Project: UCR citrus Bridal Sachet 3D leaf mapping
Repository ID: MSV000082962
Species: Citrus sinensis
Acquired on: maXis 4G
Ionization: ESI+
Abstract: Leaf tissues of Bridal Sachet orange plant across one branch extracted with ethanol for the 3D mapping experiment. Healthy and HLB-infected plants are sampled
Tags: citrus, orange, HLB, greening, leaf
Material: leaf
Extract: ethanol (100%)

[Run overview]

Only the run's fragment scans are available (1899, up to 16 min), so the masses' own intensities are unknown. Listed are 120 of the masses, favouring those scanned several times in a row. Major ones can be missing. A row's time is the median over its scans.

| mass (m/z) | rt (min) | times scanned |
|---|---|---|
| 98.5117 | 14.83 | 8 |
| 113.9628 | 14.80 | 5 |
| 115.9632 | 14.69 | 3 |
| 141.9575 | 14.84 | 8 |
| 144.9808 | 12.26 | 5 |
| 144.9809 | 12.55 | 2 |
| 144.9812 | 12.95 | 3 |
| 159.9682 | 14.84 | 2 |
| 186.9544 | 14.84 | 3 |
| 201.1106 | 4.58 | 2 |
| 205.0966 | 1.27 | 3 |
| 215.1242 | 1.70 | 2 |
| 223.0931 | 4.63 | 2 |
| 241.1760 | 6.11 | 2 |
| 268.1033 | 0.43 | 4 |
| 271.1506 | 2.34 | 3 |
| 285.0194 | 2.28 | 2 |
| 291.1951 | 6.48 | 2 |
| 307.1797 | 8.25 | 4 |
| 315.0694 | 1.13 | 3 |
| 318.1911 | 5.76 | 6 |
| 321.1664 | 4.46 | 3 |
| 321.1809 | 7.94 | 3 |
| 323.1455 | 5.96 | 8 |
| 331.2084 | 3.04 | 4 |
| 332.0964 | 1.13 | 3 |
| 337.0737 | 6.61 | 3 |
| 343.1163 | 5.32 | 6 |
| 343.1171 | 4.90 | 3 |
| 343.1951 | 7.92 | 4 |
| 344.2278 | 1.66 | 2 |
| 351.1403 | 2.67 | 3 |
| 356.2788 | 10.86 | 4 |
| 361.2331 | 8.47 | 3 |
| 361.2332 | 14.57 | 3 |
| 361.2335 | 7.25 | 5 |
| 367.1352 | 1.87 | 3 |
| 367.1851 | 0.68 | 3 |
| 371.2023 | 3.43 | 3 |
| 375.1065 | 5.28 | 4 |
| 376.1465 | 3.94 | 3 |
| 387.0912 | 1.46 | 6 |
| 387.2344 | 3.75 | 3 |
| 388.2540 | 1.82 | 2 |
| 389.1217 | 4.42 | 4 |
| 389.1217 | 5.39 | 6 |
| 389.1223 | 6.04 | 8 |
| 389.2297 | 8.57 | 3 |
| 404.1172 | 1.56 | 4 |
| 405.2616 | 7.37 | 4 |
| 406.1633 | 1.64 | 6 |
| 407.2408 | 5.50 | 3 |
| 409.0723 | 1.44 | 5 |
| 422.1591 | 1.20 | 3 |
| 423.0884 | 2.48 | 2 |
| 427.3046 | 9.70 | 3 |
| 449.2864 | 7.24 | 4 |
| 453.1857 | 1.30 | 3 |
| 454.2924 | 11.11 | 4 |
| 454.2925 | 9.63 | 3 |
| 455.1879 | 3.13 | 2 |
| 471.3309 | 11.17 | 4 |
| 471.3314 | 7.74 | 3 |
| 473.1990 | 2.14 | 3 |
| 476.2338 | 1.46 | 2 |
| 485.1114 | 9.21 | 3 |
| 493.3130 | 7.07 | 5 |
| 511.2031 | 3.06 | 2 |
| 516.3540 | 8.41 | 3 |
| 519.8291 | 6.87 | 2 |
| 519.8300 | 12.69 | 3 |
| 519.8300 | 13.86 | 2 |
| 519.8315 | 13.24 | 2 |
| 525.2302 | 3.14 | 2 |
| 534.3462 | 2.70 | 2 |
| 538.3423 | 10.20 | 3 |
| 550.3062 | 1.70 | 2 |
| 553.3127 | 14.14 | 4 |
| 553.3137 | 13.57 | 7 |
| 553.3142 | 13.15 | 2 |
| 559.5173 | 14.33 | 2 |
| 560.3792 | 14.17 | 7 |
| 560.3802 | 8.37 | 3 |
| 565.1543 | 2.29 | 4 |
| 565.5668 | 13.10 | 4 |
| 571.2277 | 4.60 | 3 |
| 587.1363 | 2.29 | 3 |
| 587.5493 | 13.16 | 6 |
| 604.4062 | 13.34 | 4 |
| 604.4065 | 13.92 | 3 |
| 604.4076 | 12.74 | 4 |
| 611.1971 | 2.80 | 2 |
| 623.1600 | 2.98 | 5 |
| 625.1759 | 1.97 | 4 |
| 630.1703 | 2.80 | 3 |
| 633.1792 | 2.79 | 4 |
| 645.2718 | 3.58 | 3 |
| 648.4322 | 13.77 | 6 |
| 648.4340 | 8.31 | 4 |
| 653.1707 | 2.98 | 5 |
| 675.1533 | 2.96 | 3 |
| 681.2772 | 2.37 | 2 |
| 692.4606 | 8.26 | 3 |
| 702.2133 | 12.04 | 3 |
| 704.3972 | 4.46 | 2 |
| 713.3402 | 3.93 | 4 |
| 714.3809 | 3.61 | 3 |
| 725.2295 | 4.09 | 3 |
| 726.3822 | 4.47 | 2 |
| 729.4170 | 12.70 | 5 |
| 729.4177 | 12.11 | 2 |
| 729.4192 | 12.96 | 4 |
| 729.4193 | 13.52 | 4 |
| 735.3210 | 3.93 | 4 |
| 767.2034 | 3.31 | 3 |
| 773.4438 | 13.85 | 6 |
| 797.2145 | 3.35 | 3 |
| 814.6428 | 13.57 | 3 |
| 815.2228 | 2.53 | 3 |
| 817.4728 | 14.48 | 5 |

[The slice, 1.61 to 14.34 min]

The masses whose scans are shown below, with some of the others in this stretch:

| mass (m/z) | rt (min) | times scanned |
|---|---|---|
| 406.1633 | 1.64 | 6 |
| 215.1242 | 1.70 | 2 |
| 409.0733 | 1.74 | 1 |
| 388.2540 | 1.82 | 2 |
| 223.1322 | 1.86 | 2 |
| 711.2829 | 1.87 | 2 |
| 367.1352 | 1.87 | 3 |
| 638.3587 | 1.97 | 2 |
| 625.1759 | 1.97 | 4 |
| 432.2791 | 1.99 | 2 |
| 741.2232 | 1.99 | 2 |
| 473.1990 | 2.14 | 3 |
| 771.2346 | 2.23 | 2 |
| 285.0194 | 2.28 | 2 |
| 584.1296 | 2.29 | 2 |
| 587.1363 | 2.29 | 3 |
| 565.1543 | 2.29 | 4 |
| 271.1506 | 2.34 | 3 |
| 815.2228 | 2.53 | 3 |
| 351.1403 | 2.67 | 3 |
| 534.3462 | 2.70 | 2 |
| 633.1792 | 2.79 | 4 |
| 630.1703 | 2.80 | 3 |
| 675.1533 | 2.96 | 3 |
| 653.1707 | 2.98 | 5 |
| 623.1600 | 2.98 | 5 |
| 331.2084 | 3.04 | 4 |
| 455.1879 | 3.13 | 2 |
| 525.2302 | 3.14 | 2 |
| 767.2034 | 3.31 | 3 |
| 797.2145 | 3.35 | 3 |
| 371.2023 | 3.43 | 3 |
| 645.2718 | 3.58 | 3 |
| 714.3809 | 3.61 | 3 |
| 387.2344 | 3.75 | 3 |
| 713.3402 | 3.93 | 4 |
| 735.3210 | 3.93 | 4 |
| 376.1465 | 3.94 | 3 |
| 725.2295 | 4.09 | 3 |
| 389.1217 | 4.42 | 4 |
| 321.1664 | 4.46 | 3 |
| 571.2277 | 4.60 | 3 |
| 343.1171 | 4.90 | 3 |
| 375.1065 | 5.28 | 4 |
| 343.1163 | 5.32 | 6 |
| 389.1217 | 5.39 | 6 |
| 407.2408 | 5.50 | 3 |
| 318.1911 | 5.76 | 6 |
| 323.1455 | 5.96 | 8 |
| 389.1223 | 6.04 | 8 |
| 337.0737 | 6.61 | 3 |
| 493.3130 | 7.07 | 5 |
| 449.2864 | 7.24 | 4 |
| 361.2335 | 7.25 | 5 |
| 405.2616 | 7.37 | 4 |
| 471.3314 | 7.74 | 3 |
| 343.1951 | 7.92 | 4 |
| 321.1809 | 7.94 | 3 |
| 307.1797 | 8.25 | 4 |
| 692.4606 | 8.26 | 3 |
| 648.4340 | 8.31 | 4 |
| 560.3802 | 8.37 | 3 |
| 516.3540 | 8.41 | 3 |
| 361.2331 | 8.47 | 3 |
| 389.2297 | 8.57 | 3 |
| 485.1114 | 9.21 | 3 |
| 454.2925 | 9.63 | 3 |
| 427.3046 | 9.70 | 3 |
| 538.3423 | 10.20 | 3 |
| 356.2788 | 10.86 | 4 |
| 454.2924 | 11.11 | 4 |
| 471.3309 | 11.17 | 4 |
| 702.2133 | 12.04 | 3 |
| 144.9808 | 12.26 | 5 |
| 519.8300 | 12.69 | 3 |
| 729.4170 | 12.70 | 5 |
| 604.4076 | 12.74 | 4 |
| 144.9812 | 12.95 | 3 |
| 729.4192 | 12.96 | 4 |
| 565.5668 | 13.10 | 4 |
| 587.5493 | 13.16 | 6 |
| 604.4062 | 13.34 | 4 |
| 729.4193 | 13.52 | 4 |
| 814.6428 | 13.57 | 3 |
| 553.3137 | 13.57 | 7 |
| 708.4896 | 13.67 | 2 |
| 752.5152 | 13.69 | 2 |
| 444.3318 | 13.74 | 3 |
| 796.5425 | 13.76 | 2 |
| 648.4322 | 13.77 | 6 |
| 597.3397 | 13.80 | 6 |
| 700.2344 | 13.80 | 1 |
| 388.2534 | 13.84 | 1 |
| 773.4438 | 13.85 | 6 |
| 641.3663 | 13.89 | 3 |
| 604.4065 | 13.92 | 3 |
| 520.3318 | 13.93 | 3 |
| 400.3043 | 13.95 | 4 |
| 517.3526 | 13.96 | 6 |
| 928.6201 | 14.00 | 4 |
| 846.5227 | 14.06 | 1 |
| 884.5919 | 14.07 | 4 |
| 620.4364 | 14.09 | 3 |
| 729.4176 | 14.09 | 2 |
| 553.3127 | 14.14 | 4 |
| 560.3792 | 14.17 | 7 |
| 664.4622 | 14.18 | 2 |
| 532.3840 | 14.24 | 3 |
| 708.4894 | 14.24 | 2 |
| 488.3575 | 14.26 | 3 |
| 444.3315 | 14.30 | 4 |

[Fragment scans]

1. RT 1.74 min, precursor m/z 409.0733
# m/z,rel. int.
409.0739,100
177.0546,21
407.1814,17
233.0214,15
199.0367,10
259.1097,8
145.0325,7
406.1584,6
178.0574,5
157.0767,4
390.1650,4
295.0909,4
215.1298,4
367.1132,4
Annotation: Tentative composition C16H18NaO11+. This scan alone may not settle the call.

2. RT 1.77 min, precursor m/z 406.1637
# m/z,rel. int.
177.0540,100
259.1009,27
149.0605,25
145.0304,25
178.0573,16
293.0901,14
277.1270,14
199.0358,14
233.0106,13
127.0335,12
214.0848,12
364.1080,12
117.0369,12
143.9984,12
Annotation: Tentative composition C24H24NO5+. This scan alone may not settle the call.

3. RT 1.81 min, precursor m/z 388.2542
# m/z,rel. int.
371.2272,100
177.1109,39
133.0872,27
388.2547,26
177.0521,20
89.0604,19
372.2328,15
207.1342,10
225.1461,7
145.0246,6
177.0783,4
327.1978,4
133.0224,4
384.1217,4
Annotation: Precursor loses NH3 to 371.2272. Ion formula C16H38NO9+; adduct and structure open. This scan alone may not settle the call.

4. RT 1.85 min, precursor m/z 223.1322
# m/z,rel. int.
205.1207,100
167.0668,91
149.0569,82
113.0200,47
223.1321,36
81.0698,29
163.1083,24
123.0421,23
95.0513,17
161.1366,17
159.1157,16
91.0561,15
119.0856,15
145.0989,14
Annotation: Precursor loses H2O to 205.1207, CH2O2 + H2O to 159.1157. Ion formula C13H19O3+; adduct and structure open. This scan alone may not settle the call. Some main peaks are unassigned, so the spectrum may be mixed.

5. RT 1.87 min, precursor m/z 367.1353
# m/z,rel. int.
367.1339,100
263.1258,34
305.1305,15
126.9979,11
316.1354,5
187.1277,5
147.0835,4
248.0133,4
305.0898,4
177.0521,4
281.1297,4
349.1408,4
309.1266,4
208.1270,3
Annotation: Tentative composition C16H24NaO8+. This scan alone may not settle the call.

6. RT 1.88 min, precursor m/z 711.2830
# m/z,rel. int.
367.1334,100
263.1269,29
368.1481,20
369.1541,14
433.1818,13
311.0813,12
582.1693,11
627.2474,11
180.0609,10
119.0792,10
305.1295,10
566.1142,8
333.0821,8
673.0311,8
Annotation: Ion formula C32H48NaO16+; adduct and structure open. This scan alone may not settle the call.

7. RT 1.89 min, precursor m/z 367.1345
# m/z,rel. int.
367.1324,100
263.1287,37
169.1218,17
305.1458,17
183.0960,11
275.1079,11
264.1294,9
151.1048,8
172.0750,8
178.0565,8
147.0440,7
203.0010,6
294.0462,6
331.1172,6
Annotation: Tentative composition C16H24NaO8+. This scan alone may not settle the call.

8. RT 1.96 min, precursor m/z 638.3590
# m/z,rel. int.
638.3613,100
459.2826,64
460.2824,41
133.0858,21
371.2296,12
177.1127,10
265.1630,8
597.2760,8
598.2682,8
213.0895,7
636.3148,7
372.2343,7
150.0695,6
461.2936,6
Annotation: Ion formula C26H56NO16+; adduct and structure open. This scan alone may not settle the call.

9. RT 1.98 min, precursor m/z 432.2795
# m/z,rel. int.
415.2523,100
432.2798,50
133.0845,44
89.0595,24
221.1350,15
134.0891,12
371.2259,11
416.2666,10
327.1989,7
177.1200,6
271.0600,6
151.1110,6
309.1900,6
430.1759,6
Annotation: Precursor loses NH3 to 415.2523. [M+NH4]+ of C18H38O10, probably Nonaethylene glycol, OCCOCCOCCOCCOCCOCCOCCOCCOCCO. This scan alone may not settle the call.
Possible structures for C18H38O10 [M+NH4]+ (probability):
- Nonaethylene glycol, OCCOCCOCCOCCOCCOCCOCCOCCOCCO 0.81
- not listed 0.19

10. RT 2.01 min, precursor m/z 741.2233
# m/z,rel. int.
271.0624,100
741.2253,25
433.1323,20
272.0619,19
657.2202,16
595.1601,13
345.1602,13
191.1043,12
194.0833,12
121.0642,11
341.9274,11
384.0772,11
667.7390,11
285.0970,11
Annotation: Precursor loses C6H10O4 to 595.1601. Tentative composition C33H41O19+.
Possible structures for C33H40O19 [M+H]+ (probability):
- CC1OC(OC2C(OC3C(CO)OC(Oc4cc(O)c5c(=O)c(-c6ccc(O)cc6)coc5c4)C(O)C3O)OC(CO)C(O)C2O)C(O)C(O)C1O 0.14
- CC1OC(Oc2ccc3c(=O)c(OC4OC(CO)C(O)C(O)C4OC4OC(CO)C(O)C(O)C4O)c(-c4ccc(O)cc4)oc3c2)C(O)C(O)C1O 0.04
- not listed 0.82

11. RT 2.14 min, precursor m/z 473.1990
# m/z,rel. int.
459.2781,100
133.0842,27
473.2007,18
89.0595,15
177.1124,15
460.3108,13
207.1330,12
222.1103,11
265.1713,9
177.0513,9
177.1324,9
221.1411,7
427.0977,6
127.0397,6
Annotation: Tentative composition C22H33O11+. This scan alone may not settle the call. Some main peaks are unassigned, so the spectrum may be mixed.

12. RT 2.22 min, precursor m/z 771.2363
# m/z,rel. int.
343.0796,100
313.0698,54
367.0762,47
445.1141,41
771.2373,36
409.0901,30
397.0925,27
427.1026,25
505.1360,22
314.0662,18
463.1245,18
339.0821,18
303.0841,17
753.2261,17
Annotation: Precursor loses H2O to 753.2261. [M+H]+ of C34H42O20; a weak lead is 7-O-[alpha-rhamnosyl-(1->2)-glucosyl]isoscoparin, COc1cc(-c2cc(=O)c3c(O)c(C4OC(CO)C(O)C(O)C4O)c(OC4OC(CO)C(O)C(O)C4OC4OC(C)C(O)C(O)C4O)cc3o2)ccc1O or something close to it.

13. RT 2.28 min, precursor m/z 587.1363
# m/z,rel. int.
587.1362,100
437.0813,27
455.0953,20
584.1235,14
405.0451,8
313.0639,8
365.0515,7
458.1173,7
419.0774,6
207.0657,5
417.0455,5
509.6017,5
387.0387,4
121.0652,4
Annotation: Precursor loses C5H8O4 to 455.0953. Tentative composition C26H28NaO14+.
Possible structures for C26H28O14 [M+Na]+ (probability):
- Isovitexin 2''-O-arabinoside, O=c1cc(-c2ccc(O)cc2)oc2cc(O)c(C3OC(CO)C(O)C(O)C3OC3OCC(O)C(O)C3O)c(O)c12 0.18
- O=c1cc(-c2ccc(O)cc2)oc2c(C3OC(CO)C(O)C(O)C3OC3OC(CO)C(O)C3O)c(O)cc(O)c12 0.09
- not listed 0.73

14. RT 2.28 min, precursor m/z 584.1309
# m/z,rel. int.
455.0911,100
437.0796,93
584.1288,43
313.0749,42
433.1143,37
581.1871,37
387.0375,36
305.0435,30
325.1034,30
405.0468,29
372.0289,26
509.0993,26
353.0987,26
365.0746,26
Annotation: Precursor loses C2H5NO2 to 509.0993, C5H7NO3 to 455.0911. No formula scored well. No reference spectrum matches.

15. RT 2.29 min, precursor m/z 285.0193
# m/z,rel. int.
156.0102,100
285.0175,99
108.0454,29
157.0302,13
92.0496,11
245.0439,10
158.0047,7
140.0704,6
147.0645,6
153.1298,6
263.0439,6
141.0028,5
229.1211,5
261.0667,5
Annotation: [M+H]+ of C10H9ClN4O2S, probably Sulfachloropyridazine, Nc1ccc(S(=O)(=O)Nc2ccc(Cl)nn2)cc1. Likely class: Benzene and substituted derivatives.
Possible structures for C10H9ClN4O2S [M+H]+ (probability):
- Sulfachloropyridazine, Nc1ccc(S(=O)(=O)Nc2ccc(Cl)nn2)cc1 0.85
- Sulfaclozine, Nc1ccc(S(=O)(=O)Nc2cncc(Cl)n2)cc1 0.04
- not listed 0.11

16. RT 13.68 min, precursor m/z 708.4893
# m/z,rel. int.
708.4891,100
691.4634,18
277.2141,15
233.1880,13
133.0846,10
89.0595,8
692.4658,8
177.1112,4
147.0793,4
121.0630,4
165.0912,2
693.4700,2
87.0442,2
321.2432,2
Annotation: Precursor loses NH3 to 691.4634. [M+NH4]+ of C36H66O12; best candidate, uncertain: Octoxynol-11, CC(C)(C)CC(C)(C)c1ccc(OCCOCCOCCOCCOCCOCCOCCOCCOCCOCCOCCO)cc1.
Possible structures for C36H66O12 [M+NH4]+ (probability):
- Octoxynol-11, CC(C)(C)CC(C)(C)c1ccc(OCCOCCOCCOCCOCCOCCOCCOCCOCCOCCOCCO)cc1 0.52
- CCCCCCCCc1ccc(OCCOCCOCCOCCOCCOCCOCCOCCOCCOCCOCCO)cc1 0.11
- not listed 0.37

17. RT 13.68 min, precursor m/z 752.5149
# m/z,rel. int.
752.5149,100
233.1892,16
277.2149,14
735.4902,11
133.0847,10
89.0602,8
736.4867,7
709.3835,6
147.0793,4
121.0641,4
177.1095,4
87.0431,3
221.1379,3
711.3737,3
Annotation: Precursor loses NH3 to 735.4902. Tentative composition C38H74NO13+.

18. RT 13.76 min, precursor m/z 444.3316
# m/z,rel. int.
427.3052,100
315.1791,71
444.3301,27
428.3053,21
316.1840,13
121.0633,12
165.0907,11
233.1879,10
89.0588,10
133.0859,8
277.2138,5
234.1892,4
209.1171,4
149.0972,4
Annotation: Precursor loses NH3 to 427.3052. [M+NH4]+ of C24H42O6, probably CC(C)(C)CC(C)(C)c1ccc(OCCOCCOCCOCCOCCO)cc1.
Possible structures for C24H42O6 [M+NH4]+ (probability):
- CC(C)(C)CC(C)(C)c1ccc(OCCOCCOCCOCCOCCO)cc1 0.75
- CCCCCC(C)(C)c1ccc(OCCOCCOCCOCCOCCO)cc1 0.05
- not listed 0.20

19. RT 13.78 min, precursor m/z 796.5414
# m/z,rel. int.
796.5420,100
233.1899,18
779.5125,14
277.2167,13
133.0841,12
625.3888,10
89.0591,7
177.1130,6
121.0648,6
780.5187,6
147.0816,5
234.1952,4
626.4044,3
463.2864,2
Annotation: Precursor loses NH3 to 779.5125. [M+NH4]+ of C40H74O14; best candidate, uncertain: Triton X-100.13, CC(C)(C)CC(C)(C)c1ccc(OCCOCCOCCOCCOCCOCCOCCOCCOCCOCCOCCOCCOCCO)cc1.
Possible structures for C40H74O14 [M+NH4]+ (probability):
- Triton X-100.13, CC(C)(C)CC(C)(C)c1ccc(OCCOCCOCCOCCOCCOCCOCCOCCOCCOCCOCCOCCOCCO)cc1 0.52
- CCCCCCCCc1ccc(OCCOCCOCCOCCOCCOCCOCCOCCOCCOCCOCCOCCOCCO)cc1 0.10
- not listed 0.38

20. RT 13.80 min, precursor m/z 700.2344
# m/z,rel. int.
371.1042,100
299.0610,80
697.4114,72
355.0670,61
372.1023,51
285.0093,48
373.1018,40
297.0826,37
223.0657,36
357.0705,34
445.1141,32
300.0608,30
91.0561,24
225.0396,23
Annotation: Likely siloxane background ion. This scan alone may not settle the call.

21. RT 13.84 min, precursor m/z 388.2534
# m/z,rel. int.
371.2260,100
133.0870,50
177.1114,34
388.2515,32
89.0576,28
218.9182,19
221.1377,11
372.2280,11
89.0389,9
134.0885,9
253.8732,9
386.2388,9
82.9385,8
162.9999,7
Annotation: Precursor loses NH3 to 371.2260. Tentative composition C16H38NO9+. This scan alone may not settle the call.

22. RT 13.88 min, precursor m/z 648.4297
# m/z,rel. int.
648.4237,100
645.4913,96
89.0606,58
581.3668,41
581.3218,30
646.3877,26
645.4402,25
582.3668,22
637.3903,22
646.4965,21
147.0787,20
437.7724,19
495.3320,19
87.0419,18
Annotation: Tentative composition C33H62NO11+. This spectrum alone may not be enough to confirm it. Some main peaks are unassigned, so the spectrum may be mixed.

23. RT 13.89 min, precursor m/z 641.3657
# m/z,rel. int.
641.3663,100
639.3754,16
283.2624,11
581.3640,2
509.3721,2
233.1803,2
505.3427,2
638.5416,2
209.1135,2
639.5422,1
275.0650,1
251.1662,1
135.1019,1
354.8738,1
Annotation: Ion formula C32H58KO10+; adduct and structure open. This ion alone may not settle the call.

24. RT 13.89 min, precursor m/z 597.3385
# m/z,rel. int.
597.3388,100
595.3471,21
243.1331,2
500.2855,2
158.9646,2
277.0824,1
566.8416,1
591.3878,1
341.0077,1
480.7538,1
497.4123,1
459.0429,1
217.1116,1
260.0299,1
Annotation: Ion formula C30H54KO9+; adduct and structure open. This ion alone may not settle the call.

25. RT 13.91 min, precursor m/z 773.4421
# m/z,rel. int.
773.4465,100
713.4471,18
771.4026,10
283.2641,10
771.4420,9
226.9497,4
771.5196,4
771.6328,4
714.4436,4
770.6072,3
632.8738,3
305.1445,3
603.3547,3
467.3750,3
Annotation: Tentative composition C41H66NaO12+. This scan alone may not settle the call.

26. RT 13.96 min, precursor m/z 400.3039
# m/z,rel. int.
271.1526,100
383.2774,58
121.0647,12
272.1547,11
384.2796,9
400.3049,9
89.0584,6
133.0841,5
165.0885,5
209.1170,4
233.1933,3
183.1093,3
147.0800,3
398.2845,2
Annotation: Precursor loses NH3 to 383.2774. [M+NH4]+ of C22H38O5; best candidate, uncertain: Triton X-45(n=4), CC(C)(C)CC(C)(C)c1ccc(OCCOCCOCCOCCO)cc1.
Possible structures for C22H38O5 [M+NH4]+ (probability):
- Triton X-45(n=4), CC(C)(C)CC(C)(C)c1ccc(OCCOCCOCCOCCO)cc1 0.67
- CCCCCC(C)(C)c1ccc(OCCOCCOCCOCCO)cc1 0.03
- not listed 0.30

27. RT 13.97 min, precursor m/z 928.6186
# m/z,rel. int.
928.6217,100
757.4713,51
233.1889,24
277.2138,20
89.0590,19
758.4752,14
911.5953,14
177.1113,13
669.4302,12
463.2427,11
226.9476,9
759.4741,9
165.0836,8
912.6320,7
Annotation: Precursor loses NH3 to 911.5953. Small ions: 89.0590 C4H9O2+. Possible markers: 89.0590 (polyethylene glycol unit). No formula scored well. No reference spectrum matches.

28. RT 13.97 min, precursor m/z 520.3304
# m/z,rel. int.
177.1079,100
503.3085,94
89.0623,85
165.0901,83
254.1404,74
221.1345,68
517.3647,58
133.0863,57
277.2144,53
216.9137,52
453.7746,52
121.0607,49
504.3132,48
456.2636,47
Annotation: Tentative composition C22H50NO12+.

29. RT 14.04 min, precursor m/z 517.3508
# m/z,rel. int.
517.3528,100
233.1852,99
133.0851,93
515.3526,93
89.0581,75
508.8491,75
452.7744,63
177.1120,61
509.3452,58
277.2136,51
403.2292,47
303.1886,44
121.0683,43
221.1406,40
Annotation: Tentative composition C28H51O8+. The selected precursor is its M+2 isotope peak.

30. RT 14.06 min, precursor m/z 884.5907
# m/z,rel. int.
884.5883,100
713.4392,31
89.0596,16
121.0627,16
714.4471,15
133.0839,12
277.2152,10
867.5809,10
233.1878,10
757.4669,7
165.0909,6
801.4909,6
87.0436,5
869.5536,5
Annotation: Small ions: 89.0596 C4H9O2+, 87.0436 C4H7O2+. Possible markers: 89.0596 (polyethylene glycol unit). No formula scored well. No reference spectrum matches.

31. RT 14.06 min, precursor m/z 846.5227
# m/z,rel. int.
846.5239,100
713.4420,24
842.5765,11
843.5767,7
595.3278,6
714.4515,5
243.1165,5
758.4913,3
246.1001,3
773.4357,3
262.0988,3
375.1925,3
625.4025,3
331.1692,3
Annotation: Ion formula C36H80NO20+; adduct and structure open. This ion alone may not settle the call.

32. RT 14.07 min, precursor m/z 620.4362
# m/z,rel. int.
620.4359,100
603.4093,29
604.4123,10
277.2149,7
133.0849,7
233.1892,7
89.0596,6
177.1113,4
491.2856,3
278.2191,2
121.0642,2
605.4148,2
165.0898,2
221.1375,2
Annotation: Precursor loses NH3 to 603.4093. [M+NH4]+ of C32H58O10; best candidate, uncertain: Igepal CA, CC(C)(C)CC(C)(C)c1ccc(OCCOCCOCCOCCOCCOCCOCCOCCOCCO)cc1. Likely class: Benzene and substituted derivatives.
Possible structures for C32H58O10 [M+NH4]+ (probability):
- Igepal CA, CC(C)(C)CC(C)(C)c1ccc(OCCOCCOCCOCCOCCOCCOCCOCCOCCO)cc1 0.60
- CCCCCCCCc1ccc(OCCOCCOCCOCCOCCOCCOCCOCCOCCO)cc1 0.13
- not listed 0.27

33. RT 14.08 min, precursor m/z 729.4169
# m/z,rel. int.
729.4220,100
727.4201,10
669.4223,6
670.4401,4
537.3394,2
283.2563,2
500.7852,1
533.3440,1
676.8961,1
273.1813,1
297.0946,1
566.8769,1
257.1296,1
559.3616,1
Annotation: Ion formula C36H66KO12+; adduct and structure open. This ion alone may not settle the call.

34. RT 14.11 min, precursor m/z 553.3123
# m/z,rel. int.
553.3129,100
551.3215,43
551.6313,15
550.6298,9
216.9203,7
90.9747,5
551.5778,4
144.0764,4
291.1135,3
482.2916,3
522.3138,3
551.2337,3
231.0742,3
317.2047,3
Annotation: Ion formula C28H50KO8+; adduct and structure open. This ion alone may not settle the call.

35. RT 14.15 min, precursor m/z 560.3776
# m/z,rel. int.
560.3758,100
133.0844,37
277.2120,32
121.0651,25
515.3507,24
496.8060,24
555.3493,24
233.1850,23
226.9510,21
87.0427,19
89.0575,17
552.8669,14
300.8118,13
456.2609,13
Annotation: Tentative composition C29H54NO9+. This spectrum alone may not be enough to confirm it.

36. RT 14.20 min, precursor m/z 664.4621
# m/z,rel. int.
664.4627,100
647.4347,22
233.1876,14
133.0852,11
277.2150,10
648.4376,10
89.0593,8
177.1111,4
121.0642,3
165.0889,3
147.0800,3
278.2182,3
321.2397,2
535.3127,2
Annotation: Precursor loses NH3 to 647.4347. [M+NH4]+ of C34H62O11; best candidate, uncertain: Oxtoxynol-10, CC(C)(C)CC(C)(C)c1ccc(OCCOCCOCCOCCOCCOCCOCCOCCOCCOCCO)cc1.
Possible structures for C34H62O11 [M+NH4]+ (probability):
- Oxtoxynol-10, CC(C)(C)CC(C)(C)c1ccc(OCCOCCOCCOCCOCCOCCOCCOCCOCCOCCO)cc1 0.60
- CCCCCCCCc1ccc(OCCOCCOCCOCCOCCOCCOCCOCCOCCOCCO)cc1 0.10
- CCCCCC(C)(C)c1ccc(OCCOCCOCCOCCOCCOCCOCCOCCOCCOCCO)cc1 0.04
- not listed 0.26

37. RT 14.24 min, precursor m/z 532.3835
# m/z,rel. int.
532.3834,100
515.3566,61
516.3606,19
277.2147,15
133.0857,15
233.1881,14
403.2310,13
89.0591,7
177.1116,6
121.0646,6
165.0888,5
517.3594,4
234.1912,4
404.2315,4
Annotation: Precursor loses NH3 to 515.3566. [M+NH4]+ of C28H50O8, probably CC(C)(C)CC(C)(C)c1ccc(OCCOCCOCCOCCOCCOCCOCCO)cc1. Likely class: Benzene and substituted derivatives.
Possible structures for C28H50O8 [M+NH4]+ (probability):
- CC(C)(C)CC(C)(C)c1ccc(OCCOCCOCCOCCOCCOCCOCCO)cc1 0.76
- CCCCCC(C)(C)c1ccc(OCCOCCOCCOCCOCCOCCOCCO)cc1 0.04
- not listed 0.20

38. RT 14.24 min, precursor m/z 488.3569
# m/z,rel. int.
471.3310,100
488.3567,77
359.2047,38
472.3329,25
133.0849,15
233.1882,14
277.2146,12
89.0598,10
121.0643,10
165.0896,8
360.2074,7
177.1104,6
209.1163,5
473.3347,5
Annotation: Precursor loses NH3 to 471.3310. [M+NH4]+ of C26H46O7, probably CC(C)(C)CC(C)(C)c1ccc(OCCOCCOCCOCCOCCOCCO)cc1. Likely class: Benzene and substituted derivatives.
Possible structures for C26H46O7 [M+NH4]+ (probability):
- CC(C)(C)CC(C)(C)c1ccc(OCCOCCOCCOCCOCCOCCO)cc1 0.77
- not listed 0.23

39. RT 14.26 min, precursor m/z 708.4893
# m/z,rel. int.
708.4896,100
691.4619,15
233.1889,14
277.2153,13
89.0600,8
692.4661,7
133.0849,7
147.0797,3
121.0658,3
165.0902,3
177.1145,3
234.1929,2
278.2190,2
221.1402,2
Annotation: Precursor loses NH3 to 691.4619. [M+NH4]+ of C36H66O12; best candidate, uncertain: Octoxynol-11, CC(C)(C)CC(C)(C)c1ccc(OCCOCCOCCOCCOCCOCCOCCOCCOCCOCCOCCO)cc1.
Possible structures for C36H66O12 [M+NH4]+ (probability):
- Octoxynol-11, CC(C)(C)CC(C)(C)c1ccc(OCCOCCOCCOCCOCCOCCOCCOCCOCCOCCOCCO)cc1 0.52
- CCCCCCCCc1ccc(OCCOCCOCCOCCOCCOCCOCCOCCOCCOCCOCCO)cc1 0.11
- not listed 0.37

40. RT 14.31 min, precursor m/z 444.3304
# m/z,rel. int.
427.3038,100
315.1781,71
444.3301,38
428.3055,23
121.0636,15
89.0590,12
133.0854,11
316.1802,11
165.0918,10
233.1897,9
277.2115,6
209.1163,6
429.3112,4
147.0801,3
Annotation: Precursor loses NH3 to 427.3038. [M+NH4]+ of C24H42O6, probably CC(C)(C)CC(C)(C)c1ccc(OCCOCCOCCOCCOCCO)cc1.
Possible structures for C24H42O6 [M+NH4]+ (probability):
- CC(C)(C)CC(C)(C)c1ccc(OCCOCCOCCOCCOCCO)cc1 0.75
- CCCCCC(C)(C)c1ccc(OCCOCCOCCOCCOCCO)cc1 0.05
- not listed 0.20

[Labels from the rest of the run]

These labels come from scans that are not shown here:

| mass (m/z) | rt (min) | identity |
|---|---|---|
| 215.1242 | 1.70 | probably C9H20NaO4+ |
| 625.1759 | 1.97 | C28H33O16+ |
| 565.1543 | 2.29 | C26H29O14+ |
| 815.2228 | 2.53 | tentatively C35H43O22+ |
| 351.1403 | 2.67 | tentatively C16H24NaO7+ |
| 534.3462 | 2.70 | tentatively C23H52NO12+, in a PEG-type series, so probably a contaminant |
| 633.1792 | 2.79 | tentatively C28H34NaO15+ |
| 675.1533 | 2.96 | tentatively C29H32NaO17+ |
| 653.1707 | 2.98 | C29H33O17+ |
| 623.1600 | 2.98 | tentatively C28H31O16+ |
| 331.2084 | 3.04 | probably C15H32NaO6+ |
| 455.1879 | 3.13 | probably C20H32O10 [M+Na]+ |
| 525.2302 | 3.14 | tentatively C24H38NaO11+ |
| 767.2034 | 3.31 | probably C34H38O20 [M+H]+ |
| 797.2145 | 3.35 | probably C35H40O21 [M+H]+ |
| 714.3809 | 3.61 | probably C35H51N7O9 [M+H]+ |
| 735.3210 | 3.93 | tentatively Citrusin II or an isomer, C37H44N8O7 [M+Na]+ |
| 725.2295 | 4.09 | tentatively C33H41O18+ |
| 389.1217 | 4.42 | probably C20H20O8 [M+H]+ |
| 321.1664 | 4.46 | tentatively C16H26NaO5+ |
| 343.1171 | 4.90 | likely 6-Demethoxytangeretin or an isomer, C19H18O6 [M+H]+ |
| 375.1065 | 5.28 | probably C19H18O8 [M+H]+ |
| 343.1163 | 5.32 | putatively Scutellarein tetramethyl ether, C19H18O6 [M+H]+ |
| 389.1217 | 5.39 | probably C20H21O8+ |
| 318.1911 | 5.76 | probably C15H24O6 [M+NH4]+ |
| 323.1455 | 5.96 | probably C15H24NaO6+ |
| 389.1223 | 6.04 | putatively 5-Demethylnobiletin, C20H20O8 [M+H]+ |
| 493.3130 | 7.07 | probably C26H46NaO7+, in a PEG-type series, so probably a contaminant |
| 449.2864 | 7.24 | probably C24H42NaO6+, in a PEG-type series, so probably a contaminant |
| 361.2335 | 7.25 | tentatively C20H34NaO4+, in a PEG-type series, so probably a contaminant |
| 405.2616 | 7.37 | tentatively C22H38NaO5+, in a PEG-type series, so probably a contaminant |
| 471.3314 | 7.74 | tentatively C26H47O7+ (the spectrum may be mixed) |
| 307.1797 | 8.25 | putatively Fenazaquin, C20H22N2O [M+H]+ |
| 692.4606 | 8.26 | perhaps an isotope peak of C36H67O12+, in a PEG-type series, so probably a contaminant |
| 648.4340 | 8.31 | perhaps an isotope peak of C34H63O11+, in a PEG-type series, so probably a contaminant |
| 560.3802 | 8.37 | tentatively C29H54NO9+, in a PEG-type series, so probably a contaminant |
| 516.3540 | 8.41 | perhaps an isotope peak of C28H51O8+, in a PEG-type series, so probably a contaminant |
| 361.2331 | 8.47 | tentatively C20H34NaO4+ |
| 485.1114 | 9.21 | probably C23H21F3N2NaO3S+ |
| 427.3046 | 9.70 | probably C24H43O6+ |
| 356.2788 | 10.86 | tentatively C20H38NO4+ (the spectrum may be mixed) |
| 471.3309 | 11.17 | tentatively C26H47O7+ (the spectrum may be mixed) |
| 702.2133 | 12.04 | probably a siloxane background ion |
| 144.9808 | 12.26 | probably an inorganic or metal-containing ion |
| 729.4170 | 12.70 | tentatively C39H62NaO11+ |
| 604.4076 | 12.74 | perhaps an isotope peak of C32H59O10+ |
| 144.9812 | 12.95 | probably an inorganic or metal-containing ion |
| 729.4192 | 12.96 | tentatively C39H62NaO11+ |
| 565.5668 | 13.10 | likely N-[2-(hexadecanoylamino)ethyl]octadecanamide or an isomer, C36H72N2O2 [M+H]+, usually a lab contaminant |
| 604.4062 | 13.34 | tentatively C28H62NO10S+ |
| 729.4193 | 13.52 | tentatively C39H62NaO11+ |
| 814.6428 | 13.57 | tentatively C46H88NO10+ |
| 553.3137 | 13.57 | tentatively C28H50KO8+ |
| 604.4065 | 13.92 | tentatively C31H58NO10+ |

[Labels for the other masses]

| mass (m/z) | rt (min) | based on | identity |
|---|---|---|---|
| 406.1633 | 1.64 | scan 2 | tentatively C24H24NO5+ |
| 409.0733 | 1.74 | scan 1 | tentatively C16H18NaO11+ |
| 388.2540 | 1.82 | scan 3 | probably C16H38NO9+ |
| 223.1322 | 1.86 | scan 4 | probably C13H19O3+ (the spectrum may be mixed) |
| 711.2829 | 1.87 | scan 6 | probably C32H48NaO16+ |
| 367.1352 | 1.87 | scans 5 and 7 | tentatively C16H24NaO8+ |
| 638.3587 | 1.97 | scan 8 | probably C26H56NO16+, in a PEG-type series, so probably a contaminant |
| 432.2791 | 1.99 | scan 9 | likely Nonaethylene glycol, C18H38O10 [M+NH4]+, usually a lab contaminant |
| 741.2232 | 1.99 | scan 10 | tentatively C33H41O19+ |
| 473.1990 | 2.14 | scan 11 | tentatively C22H33O11+ (the spectrum may be mixed) |
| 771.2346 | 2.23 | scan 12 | tentatively 7-O-[alpha-rhamnosyl-(1->2)-glucosyl]isoscoparin or an isomer, C34H42O20 [M+H]+ |
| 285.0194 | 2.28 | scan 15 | likely Sulfachloropyridazine, C10H9ClN4O2S [M+H]+, often an added standard |
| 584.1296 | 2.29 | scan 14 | unlabelled |
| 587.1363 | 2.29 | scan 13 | tentatively C26H28NaO14+ |
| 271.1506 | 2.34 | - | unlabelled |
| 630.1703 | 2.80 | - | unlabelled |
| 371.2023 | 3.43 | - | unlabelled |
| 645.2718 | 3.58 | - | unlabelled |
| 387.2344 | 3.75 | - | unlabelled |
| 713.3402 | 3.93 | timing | probably [M+H]+ of the molecule that gives 735.3210 (tentatively Citrusin II or an isomer) |
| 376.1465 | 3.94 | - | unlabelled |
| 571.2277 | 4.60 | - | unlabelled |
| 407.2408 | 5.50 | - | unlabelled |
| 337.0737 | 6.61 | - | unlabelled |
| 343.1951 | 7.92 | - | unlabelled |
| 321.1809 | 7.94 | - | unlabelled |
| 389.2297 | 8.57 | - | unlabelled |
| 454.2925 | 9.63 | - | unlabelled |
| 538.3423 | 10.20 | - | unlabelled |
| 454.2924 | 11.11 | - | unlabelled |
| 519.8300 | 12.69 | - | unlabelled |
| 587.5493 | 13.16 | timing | probably [M+Na]+ of the molecule that gives 565.5668 (likely N-[2-(hexadecanoylamino)ethyl]octadecanamide or an isomer), usually a lab contaminant |
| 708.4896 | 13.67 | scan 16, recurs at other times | tentatively Octoxynol-11, C36H66O12 [M+NH4]+, usually a lab contaminant (perhaps background, or a peak's tail) |
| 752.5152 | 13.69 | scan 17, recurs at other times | tentatively C38H74NO13+ (perhaps background, or a peak's tail) |
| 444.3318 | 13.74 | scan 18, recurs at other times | likely CC(C)(C)CC(C)(C)c1ccc(OCCOCCOCCOCCOCCO)cc1, C24H42O6 [M+NH4]+, usually a lab contaminant (perhaps background, or a peak's tail) |
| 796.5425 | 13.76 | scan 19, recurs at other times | tentatively Triton X-100.13, C40H74O14 [M+NH4]+, usually a lab contaminant (perhaps background, or a peak's tail) |
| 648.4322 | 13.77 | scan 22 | tentatively C33H62NO11+ (the spectrum may be mixed) |
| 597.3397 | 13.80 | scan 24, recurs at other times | probably C30H54KO9+ (perhaps background, or a peak's tail) |
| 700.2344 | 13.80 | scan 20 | probably a siloxane background ion |
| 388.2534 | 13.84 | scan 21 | tentatively C16H38NO9+ |
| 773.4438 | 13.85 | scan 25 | tentatively C41H66NaO12+ |
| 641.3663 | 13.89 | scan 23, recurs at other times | probably C32H58KO10+ (perhaps background, or a peak's tail) |
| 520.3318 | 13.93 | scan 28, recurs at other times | tentatively C22H50NO12+ (perhaps background, or a peak's tail) |
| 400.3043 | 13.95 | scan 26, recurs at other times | tentatively Triton X-45(n=4), C22H38O5 [M+NH4]+, usually a lab contaminant (perhaps background, or a peak's tail) |
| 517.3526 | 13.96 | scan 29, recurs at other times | perhaps an isotope peak of C28H51O8+ (perhaps background, or a peak's tail) |
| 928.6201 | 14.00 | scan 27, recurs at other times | unlabelled (perhaps background, or a peak's tail) |
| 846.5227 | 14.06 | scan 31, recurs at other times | probably C36H80NO20+ (perhaps background, or a peak's tail) |
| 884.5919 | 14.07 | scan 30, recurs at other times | unlabelled (perhaps background, or a peak's tail) |
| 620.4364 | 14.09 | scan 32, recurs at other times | tentatively Igepal CA, C32H58O10 [M+NH4]+, usually a lab contaminant (perhaps background, or a peak's tail) |
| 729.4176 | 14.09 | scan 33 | probably C36H66KO12+ |
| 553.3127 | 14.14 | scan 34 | probably C28H50KO8+ |
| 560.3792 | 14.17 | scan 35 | tentatively C29H54NO9+ |
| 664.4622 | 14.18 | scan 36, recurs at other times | tentatively Oxtoxynol-10, C34H62O11 [M+NH4]+, usually a lab contaminant (perhaps background, or a peak's tail) |
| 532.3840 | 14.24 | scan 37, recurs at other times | likely CC(C)(C)CC(C)(C)c1ccc(OCCOCCOCCOCCOCCOCCOCCO)cc1, C28H50O8 [M+NH4]+, usually a lab contaminant (perhaps background, or a peak's tail) |
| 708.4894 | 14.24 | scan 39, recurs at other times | tentatively Octoxynol-11, C36H66O12 [M+NH4]+, usually a lab contaminant (perhaps background, or a peak's tail) |
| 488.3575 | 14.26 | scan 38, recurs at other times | likely CC(C)(C)CC(C)(C)c1ccc(OCCOCCOCCOCCOCCOCCO)cc1, C26H46O7 [M+NH4]+, usually a lab contaminant (perhaps background, or a peak's tail) |
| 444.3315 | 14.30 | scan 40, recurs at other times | likely CC(C)(C)CC(C)(C)c1ccc(OCCOCCOCCOCCOCCO)cc1, C24H42O6 [M+NH4]+, usually a lab contaminant (perhaps background, or a peak's tail) |

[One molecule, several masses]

- At 3.93 min, 2 masses probably come from one molecule, tentatively Citrusin II or an isomer (C37H44N8O7): 735.3210 [M+Na]+ and 713.3402 [M+H]+.
- At 13.10 min, 2 masses probably come from one molecule, likely N-[2-(hexadecanoylamino)ethyl]octadecanamide or an isomer (C36H72N2O2), usually a lab contaminant: 565.5668 [M+H]+ and 587.5493 [M+Na]+.